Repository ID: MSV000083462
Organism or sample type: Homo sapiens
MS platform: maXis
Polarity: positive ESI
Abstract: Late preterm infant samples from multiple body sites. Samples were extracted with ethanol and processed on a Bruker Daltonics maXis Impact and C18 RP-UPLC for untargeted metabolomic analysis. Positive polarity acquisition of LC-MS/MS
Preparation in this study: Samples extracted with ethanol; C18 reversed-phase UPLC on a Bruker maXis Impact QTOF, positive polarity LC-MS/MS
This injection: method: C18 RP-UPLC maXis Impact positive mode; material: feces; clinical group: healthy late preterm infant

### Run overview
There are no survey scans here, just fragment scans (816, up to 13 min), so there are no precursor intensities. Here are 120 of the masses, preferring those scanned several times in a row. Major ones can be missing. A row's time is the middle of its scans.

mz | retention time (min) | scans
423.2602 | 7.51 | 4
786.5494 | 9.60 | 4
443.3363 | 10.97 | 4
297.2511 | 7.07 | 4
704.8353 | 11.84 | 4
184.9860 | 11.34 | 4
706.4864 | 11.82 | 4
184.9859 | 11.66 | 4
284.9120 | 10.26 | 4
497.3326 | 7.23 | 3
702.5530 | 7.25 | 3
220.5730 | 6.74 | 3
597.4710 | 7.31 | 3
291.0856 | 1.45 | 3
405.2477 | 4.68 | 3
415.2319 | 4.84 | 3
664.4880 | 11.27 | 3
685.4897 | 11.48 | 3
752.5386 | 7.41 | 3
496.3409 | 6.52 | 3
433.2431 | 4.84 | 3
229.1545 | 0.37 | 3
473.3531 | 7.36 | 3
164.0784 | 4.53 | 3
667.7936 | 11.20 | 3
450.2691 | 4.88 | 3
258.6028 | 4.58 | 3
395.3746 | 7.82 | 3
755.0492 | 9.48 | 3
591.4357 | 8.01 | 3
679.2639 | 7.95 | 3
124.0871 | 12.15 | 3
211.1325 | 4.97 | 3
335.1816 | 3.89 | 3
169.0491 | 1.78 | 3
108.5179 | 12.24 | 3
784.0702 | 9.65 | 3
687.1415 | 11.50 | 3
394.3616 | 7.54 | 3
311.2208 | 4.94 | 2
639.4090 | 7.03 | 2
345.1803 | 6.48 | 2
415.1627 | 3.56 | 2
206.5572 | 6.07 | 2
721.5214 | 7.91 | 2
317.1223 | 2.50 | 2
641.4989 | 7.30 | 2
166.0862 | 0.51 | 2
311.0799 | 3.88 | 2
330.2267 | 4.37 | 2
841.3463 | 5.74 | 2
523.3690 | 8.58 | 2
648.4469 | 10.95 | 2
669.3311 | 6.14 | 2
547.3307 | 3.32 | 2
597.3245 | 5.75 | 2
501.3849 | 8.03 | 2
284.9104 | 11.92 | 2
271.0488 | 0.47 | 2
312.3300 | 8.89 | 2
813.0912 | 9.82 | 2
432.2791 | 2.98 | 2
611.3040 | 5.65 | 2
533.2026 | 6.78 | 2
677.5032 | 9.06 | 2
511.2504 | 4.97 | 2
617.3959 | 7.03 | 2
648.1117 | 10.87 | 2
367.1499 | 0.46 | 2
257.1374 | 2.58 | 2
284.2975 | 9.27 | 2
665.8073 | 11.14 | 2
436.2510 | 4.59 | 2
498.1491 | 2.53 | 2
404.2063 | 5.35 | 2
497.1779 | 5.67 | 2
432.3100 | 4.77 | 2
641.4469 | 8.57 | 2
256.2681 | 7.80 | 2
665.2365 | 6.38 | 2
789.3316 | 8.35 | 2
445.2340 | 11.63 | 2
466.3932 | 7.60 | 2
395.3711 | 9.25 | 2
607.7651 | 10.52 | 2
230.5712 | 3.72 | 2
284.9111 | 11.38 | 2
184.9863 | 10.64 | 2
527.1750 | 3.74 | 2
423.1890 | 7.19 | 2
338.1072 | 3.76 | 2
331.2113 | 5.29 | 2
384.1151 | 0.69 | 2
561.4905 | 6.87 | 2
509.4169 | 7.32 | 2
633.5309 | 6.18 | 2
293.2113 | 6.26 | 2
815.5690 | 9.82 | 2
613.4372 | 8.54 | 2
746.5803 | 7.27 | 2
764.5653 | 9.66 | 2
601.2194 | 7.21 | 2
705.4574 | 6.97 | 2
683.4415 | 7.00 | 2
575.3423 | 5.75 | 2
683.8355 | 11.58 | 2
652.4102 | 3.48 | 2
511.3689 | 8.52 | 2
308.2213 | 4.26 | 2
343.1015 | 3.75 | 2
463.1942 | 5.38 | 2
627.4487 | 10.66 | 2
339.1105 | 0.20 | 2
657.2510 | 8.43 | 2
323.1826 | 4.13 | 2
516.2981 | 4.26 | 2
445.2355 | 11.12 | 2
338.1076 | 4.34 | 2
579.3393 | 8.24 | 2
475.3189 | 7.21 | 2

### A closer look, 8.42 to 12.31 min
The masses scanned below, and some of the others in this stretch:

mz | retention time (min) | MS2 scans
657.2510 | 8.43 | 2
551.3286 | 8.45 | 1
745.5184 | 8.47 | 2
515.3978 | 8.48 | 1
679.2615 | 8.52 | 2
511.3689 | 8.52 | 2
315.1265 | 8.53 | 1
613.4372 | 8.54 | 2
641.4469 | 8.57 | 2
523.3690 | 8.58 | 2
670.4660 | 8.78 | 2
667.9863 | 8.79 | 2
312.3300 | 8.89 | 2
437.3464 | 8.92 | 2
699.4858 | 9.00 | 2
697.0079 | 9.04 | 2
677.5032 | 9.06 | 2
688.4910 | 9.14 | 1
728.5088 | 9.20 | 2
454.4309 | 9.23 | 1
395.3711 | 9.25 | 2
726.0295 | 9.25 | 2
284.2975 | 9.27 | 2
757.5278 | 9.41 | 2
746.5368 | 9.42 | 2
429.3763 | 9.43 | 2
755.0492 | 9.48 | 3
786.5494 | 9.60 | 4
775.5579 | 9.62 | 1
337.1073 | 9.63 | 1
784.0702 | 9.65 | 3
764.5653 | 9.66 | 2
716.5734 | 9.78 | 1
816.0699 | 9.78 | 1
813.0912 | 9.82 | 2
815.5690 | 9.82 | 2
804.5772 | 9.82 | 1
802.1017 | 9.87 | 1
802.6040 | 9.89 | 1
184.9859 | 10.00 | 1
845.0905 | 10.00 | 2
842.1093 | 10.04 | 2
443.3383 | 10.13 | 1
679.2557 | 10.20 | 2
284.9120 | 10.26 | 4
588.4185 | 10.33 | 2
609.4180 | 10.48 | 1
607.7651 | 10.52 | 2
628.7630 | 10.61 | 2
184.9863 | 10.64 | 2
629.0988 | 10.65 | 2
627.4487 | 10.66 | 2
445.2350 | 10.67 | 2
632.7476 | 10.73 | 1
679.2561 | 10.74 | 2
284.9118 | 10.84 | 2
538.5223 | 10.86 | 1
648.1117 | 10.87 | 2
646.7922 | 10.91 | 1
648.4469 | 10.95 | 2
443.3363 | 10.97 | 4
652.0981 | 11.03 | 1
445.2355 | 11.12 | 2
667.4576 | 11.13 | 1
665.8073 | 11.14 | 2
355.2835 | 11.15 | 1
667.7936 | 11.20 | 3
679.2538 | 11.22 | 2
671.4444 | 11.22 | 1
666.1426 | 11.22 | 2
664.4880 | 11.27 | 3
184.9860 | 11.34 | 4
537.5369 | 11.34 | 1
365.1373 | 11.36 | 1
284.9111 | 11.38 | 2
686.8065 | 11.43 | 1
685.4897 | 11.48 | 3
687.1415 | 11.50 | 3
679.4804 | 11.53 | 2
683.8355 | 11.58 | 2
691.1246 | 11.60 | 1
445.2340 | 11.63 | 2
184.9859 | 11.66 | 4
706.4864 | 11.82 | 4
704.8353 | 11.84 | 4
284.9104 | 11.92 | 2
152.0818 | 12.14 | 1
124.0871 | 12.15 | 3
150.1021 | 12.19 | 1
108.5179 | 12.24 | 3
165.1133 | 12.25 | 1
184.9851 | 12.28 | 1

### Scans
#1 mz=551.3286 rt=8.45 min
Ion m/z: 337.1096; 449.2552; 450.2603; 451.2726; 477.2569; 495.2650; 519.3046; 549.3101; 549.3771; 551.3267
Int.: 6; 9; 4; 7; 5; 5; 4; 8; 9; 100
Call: Ion C33H44FN2O4+, likely [M+H]+ of C33H43FN2O4; structure open. This scan alone may not settle the call.
Peak formulas, by exact mass: 337.1096: C20H16FNO3+• | 477.2569: C29H34FN2O3+ (C4H10O lost) | 495.2650: C29H36FN2O4+ (C4H8 lost) | 551.3267: C33H44FN2O4+ precursor
Structure candidates for C33H43FN2O4 [M+H]+, most likely first: Cc1nc2c(cc(C3CCC(C)(C)CC3)n2C)c(-c2cc(F)c3c(c2C)CCCO3)c1C(OC(C)(C)C)C(=O)O (0.27) | other (0.73)

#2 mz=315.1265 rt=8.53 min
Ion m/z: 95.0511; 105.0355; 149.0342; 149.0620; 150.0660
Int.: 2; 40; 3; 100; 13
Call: Formula candidates: C16H19N4OS+, score 0.35. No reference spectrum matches.

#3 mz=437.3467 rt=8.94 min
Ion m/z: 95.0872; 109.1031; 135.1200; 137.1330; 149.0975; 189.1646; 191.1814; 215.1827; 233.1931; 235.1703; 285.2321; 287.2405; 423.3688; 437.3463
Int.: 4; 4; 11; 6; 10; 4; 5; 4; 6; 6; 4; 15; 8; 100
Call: By mass alone: 137.1330 C10H17+. No formula scored well. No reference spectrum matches.

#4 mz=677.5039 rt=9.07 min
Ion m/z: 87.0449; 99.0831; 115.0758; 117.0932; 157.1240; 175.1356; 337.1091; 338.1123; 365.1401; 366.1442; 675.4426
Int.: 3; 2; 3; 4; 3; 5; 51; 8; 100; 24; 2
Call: Best ion formula, uncertain: C37H70N2NaO7+. This scan alone may not settle the call.

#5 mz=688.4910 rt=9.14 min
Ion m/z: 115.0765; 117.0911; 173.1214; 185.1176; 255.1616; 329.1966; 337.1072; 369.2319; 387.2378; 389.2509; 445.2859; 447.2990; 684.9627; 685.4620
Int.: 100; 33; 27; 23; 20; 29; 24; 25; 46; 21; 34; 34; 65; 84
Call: By mass alone: 117.0911 C6H13O2+. No formula scored well. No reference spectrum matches.

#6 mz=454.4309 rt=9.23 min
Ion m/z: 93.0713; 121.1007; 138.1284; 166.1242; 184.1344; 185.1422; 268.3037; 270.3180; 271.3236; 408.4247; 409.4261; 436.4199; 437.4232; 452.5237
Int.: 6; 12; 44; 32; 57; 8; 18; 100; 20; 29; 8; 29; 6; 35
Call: Neutral losses: H2O to 436.4199, CH2O2 to 408.4247. By mass alone: 138.1284 C9H16N+, 121.1007 C9H13+. No formula scored well. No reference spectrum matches.

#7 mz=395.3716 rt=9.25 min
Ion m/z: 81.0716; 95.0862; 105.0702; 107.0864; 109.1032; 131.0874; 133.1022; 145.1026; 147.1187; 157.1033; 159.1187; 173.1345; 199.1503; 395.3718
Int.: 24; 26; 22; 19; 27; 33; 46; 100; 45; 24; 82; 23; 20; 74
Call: By mass alone: 105.0702 C8H9+, 95.0862 C7H11+. No formula scored well. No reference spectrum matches.

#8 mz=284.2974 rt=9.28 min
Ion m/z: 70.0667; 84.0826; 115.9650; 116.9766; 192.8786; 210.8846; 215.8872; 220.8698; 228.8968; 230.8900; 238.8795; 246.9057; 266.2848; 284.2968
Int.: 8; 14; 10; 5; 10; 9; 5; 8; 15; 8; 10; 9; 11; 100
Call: Likely inorganic or metal-containing ion. This scan alone may not settle the call.

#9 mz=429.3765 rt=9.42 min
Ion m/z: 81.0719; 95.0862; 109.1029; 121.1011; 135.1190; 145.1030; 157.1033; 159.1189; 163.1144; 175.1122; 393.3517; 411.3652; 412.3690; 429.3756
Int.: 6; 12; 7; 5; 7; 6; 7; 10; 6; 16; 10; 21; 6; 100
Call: Neutral losses: H2O to 411.3652. By mass alone: 121.1011 C9H13+, 95.0862 C7H11+. Formula candidates: C26H53O2S+, score 0.08. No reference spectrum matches.

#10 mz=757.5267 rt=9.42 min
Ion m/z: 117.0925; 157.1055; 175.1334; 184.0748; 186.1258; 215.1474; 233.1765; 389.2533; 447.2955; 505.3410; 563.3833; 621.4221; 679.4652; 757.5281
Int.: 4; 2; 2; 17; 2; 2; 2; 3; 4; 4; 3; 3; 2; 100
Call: Best ion formula, uncertain: C42H75N2NaO6P+. This ion alone may not settle the call.
Peak formulas, by exact mass: 175.1334: C9H19O3+ | 184.0748: C12H10NO+ | 186.1258: C11H17NNa+ | 757.5281: C42H75N2NaO6P+ precursor

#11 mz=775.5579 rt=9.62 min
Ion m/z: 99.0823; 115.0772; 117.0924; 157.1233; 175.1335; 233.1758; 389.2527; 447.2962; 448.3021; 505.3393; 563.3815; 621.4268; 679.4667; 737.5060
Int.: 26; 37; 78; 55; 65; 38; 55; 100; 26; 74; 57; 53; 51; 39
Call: No formula scored well. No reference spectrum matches.

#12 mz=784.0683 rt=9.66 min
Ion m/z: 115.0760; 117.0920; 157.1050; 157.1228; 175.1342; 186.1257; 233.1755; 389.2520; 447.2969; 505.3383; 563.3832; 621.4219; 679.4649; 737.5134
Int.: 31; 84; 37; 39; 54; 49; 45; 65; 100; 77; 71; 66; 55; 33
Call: By mass alone: 157.1228 C9H17O2+, 115.0760 C6H11O2+. No formula scored well. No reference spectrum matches.

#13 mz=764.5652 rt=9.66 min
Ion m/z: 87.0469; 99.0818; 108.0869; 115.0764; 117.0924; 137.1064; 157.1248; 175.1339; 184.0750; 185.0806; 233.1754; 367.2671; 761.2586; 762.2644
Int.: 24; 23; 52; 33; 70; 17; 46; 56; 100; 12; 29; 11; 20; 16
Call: By mass alone: 137.1064 C8H13N2+. No formula scored well. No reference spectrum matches.

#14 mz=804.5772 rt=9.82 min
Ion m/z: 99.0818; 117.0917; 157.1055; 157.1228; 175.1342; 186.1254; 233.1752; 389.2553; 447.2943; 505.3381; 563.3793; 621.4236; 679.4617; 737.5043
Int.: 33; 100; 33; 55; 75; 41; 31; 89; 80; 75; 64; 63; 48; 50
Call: By mass alone: 157.1228 C9H17O2+, 117.0917 C6H13O2+. No formula scored well. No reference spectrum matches.

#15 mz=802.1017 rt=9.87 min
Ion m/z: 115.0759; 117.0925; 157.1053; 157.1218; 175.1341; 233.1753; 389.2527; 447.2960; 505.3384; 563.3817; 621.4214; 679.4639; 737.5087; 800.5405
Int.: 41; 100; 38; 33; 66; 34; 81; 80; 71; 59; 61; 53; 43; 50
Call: By mass alone: 115.0759 C6H11O2+. No formula scored well. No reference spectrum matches.

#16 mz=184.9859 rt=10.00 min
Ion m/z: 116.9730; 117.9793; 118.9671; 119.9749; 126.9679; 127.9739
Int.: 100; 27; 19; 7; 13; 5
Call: Likely inorganic or metal-containing ion.

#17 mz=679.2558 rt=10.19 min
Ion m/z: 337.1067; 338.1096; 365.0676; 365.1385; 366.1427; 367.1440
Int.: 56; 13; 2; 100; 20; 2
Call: Formula candidates: C31H44NaO15+, score 0.28. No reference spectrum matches.

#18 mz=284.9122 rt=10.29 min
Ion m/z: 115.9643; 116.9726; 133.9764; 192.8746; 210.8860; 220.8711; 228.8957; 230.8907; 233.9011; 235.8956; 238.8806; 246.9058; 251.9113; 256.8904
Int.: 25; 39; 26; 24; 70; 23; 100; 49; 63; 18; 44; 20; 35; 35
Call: Likely inorganic or metal-containing ion.

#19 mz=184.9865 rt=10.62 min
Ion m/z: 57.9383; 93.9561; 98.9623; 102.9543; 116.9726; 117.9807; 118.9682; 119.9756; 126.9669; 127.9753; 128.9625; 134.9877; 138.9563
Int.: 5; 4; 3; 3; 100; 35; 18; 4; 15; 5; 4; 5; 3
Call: Likely inorganic or metal-containing ion.

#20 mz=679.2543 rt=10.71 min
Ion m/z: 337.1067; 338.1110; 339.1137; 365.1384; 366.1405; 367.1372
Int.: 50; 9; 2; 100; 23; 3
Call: Formula candidates: C28H43N2O17+, score 0.10. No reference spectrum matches.

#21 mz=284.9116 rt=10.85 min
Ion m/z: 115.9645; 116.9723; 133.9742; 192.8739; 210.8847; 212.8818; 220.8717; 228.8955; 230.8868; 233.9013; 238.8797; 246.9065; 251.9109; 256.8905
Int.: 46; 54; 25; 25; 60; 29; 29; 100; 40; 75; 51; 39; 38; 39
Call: Likely inorganic or metal-containing ion.

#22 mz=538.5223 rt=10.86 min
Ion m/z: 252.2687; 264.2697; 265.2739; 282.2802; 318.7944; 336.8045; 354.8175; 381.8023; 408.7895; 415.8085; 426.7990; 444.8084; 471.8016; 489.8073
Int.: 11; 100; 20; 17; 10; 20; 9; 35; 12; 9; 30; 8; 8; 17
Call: A weak lead: Cer 34:1;O2, C34H67NO3, [M+H]+.

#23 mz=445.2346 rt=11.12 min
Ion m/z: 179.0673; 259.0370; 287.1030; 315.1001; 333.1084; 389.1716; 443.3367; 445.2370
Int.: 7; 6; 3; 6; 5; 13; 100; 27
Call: Best ion formula, uncertain: C20H39NaO7P+. This ion alone may not settle the call. Much of the strong signal is not assigned to this ion.

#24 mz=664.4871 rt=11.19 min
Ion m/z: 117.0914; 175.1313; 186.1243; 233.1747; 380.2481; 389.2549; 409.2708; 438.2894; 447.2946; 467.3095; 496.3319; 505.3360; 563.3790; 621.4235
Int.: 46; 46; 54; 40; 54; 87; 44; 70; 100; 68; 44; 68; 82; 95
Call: By mass alone: 117.0914 C6H13O2+. No formula scored well. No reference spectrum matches.

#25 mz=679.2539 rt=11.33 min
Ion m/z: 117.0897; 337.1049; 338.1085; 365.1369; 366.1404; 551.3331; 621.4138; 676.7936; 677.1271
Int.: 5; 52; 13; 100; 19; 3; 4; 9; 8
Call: Formula candidates: C40H39O10+, score 0.29. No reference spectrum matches.

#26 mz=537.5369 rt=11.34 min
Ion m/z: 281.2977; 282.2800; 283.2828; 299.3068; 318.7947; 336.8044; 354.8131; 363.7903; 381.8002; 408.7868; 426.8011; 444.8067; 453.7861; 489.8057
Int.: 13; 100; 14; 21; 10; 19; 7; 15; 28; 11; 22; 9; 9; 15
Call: Tentatively N-[2-(hexadecanoylamino)ethyl]hexadecanamide, CCCCCCCCCCCCCCCC(=O)NCCNC(=O)CCCCCCCCCCCCCCC or a related isomer (C34H68N2O2, [M+H]+).

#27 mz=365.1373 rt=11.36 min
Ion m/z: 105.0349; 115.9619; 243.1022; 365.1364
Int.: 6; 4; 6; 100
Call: Best ion formula, uncertain: C22H21O5+. This scan alone may not settle the call.

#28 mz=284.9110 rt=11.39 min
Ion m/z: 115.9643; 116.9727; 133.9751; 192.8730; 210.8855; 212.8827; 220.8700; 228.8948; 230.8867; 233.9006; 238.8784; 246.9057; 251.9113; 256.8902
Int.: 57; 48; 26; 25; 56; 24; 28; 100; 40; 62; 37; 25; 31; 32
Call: Likely inorganic or metal-containing ion.

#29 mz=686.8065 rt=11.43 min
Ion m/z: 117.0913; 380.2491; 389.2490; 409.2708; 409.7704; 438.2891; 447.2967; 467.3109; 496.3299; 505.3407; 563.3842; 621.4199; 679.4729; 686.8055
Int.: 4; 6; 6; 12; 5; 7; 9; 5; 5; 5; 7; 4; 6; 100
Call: By mass alone: 117.0913 C6H13O2+. No formula scored well. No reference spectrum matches.

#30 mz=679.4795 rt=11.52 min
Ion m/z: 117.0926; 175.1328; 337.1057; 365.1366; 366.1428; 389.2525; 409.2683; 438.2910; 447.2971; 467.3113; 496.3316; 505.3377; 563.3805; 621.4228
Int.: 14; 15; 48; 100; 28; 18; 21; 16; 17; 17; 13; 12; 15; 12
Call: No formula scored well. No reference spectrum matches.

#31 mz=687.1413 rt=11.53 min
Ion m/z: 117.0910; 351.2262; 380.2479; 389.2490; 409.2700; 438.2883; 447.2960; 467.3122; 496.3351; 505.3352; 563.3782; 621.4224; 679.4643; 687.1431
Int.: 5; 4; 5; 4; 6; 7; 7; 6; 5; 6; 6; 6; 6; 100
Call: No formula scored well. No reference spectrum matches.

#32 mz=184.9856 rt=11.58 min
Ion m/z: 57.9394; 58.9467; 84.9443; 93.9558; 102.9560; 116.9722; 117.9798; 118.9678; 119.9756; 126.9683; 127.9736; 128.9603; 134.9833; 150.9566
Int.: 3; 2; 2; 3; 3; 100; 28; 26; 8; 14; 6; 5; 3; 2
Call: Likely inorganic or metal-containing ion.

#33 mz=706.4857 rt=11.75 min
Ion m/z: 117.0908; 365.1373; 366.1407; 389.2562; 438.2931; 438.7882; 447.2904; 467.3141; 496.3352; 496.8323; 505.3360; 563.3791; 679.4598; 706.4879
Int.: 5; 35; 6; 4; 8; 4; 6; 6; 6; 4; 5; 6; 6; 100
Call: No formula scored well. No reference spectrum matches.

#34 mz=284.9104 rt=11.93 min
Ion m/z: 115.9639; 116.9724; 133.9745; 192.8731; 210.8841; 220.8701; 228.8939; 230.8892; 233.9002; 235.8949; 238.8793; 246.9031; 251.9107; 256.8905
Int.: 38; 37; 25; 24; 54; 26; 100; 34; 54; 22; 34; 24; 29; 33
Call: Likely inorganic or metal-containing ion.

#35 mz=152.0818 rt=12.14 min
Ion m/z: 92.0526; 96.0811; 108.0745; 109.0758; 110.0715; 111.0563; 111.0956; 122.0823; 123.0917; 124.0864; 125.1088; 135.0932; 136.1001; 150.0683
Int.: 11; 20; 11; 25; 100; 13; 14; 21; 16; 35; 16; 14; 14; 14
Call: Ion C7H10N3O+, likely [M+H]+ of C7H9N3O; structure open. This scan alone may not settle the call.
Peak formulas, by exact mass: 96.0811: C6H10N+ (CN2O lost) | 109.0758: C6H9N2+ (HNCO lost) | 110.0715: C5H8N3+ (C2H2O lost) | 124.0864: C6H10N3+ (CO lost)
Structure candidates for C7H11N3O2 [M+H-H2O]+, most likely first: 1-Methyl-L-histidine, Cn1cnc(CC(N)C(=O)O)c1 (0.19) | other (0.81)

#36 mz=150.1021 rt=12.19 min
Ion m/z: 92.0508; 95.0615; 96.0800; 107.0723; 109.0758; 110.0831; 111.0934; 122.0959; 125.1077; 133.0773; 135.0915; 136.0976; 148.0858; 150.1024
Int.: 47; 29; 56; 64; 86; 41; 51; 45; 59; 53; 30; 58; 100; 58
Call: Best ion formula, uncertain: C8H12N3+.

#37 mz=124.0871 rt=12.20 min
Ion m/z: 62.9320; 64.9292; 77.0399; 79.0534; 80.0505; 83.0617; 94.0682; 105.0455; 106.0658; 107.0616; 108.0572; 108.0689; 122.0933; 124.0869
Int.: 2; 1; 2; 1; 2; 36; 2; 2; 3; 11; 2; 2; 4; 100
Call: Composition C6H10N3+; not identified further. This scan alone may not settle the call.

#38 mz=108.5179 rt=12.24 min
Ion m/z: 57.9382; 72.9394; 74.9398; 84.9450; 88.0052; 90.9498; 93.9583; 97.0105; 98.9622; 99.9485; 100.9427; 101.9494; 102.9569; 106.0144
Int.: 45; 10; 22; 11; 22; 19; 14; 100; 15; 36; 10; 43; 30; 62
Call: Likely inorganic or metal-containing ion. This scan alone may not settle the call.

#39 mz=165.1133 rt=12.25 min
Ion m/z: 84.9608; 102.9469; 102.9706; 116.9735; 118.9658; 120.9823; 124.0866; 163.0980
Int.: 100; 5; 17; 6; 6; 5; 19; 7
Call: Best ion formula, uncertain: C8H13N4+. This scan alone may not settle the call. Much of the strong signal is not assigned to this ion.

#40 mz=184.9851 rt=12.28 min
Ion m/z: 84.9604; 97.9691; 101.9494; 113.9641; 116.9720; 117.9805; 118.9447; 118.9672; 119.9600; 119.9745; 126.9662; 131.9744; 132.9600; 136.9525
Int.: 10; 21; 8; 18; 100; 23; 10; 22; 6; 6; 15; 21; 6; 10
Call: Likely inorganic or metal-containing ion.

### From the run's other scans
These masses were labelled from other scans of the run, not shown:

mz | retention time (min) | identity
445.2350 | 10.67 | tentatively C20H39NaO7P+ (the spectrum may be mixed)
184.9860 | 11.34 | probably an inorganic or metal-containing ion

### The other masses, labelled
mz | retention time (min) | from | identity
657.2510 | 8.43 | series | likely an ethoxylated polymer, one of a series with steps of C2H4O
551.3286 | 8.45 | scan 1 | probably C33H43FN2O4 [M+H]+
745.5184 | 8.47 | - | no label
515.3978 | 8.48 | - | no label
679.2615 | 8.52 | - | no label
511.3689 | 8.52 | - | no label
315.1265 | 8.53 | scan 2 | no label
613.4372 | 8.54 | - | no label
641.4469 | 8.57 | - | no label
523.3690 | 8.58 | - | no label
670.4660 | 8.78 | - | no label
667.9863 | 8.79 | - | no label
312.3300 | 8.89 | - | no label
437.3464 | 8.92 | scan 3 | no label
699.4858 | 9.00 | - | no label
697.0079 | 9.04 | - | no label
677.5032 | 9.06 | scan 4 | tentatively C37H70N2NaO7+
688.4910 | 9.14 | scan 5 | no label
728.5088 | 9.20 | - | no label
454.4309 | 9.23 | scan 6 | no label
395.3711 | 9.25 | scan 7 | no label
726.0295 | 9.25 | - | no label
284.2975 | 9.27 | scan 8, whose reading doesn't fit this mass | no label
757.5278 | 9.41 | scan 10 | tentatively C42H75N2NaO6P+
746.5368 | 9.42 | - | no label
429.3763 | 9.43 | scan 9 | no label
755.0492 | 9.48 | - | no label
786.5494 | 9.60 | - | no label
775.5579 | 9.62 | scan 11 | no label
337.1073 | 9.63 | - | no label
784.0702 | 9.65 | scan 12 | no label
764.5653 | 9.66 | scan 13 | no label
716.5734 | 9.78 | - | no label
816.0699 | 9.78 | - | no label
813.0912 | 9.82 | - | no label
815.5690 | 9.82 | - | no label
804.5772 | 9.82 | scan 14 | no label
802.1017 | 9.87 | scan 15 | no label
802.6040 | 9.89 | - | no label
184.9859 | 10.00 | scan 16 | probably an inorganic or metal-containing ion
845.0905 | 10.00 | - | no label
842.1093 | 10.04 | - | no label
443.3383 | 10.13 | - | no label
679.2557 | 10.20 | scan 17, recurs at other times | no label (perhaps background, or a peak's tail)
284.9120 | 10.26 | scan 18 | probably an inorganic or metal-containing ion
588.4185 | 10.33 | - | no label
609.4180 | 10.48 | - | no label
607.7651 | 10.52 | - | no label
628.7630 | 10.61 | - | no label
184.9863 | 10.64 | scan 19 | probably an inorganic or metal-containing ion
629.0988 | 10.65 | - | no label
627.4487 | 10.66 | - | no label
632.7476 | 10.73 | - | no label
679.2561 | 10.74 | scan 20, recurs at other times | no label (perhaps background, or a peak's tail)
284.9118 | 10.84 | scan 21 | probably an inorganic or metal-containing ion
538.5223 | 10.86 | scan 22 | tentatively Cer 34:1;O2, C34H67NO3 [M+H]+
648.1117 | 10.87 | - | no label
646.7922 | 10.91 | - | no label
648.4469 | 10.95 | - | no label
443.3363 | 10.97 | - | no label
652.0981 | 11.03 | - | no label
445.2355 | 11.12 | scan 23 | tentatively C20H39NaO7P+ (the spectrum may be mixed)
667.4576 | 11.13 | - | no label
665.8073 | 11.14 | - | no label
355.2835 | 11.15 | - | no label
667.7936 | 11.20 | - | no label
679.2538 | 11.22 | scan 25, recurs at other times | no label (perhaps background, or a peak's tail)
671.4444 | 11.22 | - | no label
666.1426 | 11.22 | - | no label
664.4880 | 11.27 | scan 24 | no label
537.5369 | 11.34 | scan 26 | tentatively N-[2-(hexadecanoylamino)ethyl]hexadecanamide or an isomer, C34H68N2O2 [M+H]+, usually a lab contaminant
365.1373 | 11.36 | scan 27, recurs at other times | tentatively C22H21O5+ (perhaps background, or a peak's tail)
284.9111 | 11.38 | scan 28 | probably an inorganic or metal-containing ion
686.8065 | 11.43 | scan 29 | no label
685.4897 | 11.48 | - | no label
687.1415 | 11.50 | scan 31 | no label
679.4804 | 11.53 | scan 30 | no label
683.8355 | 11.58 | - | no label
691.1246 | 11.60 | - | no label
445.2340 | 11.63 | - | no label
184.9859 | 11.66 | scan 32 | probably an inorganic or metal-containing ion
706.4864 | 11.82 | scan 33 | no label
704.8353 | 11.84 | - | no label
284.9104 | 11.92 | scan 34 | probably an inorganic or metal-containing ion
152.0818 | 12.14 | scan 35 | probably C7H9N3O [M+H]+
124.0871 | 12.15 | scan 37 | probably C6H10N3+
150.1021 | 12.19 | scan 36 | tentatively C8H12N3+
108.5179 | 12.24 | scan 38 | probably an inorganic or metal-containing ion
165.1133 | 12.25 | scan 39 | tentatively C8H13N4+ (the spectrum may be mixed)
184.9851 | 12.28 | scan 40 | probably an inorganic or metal-containing ion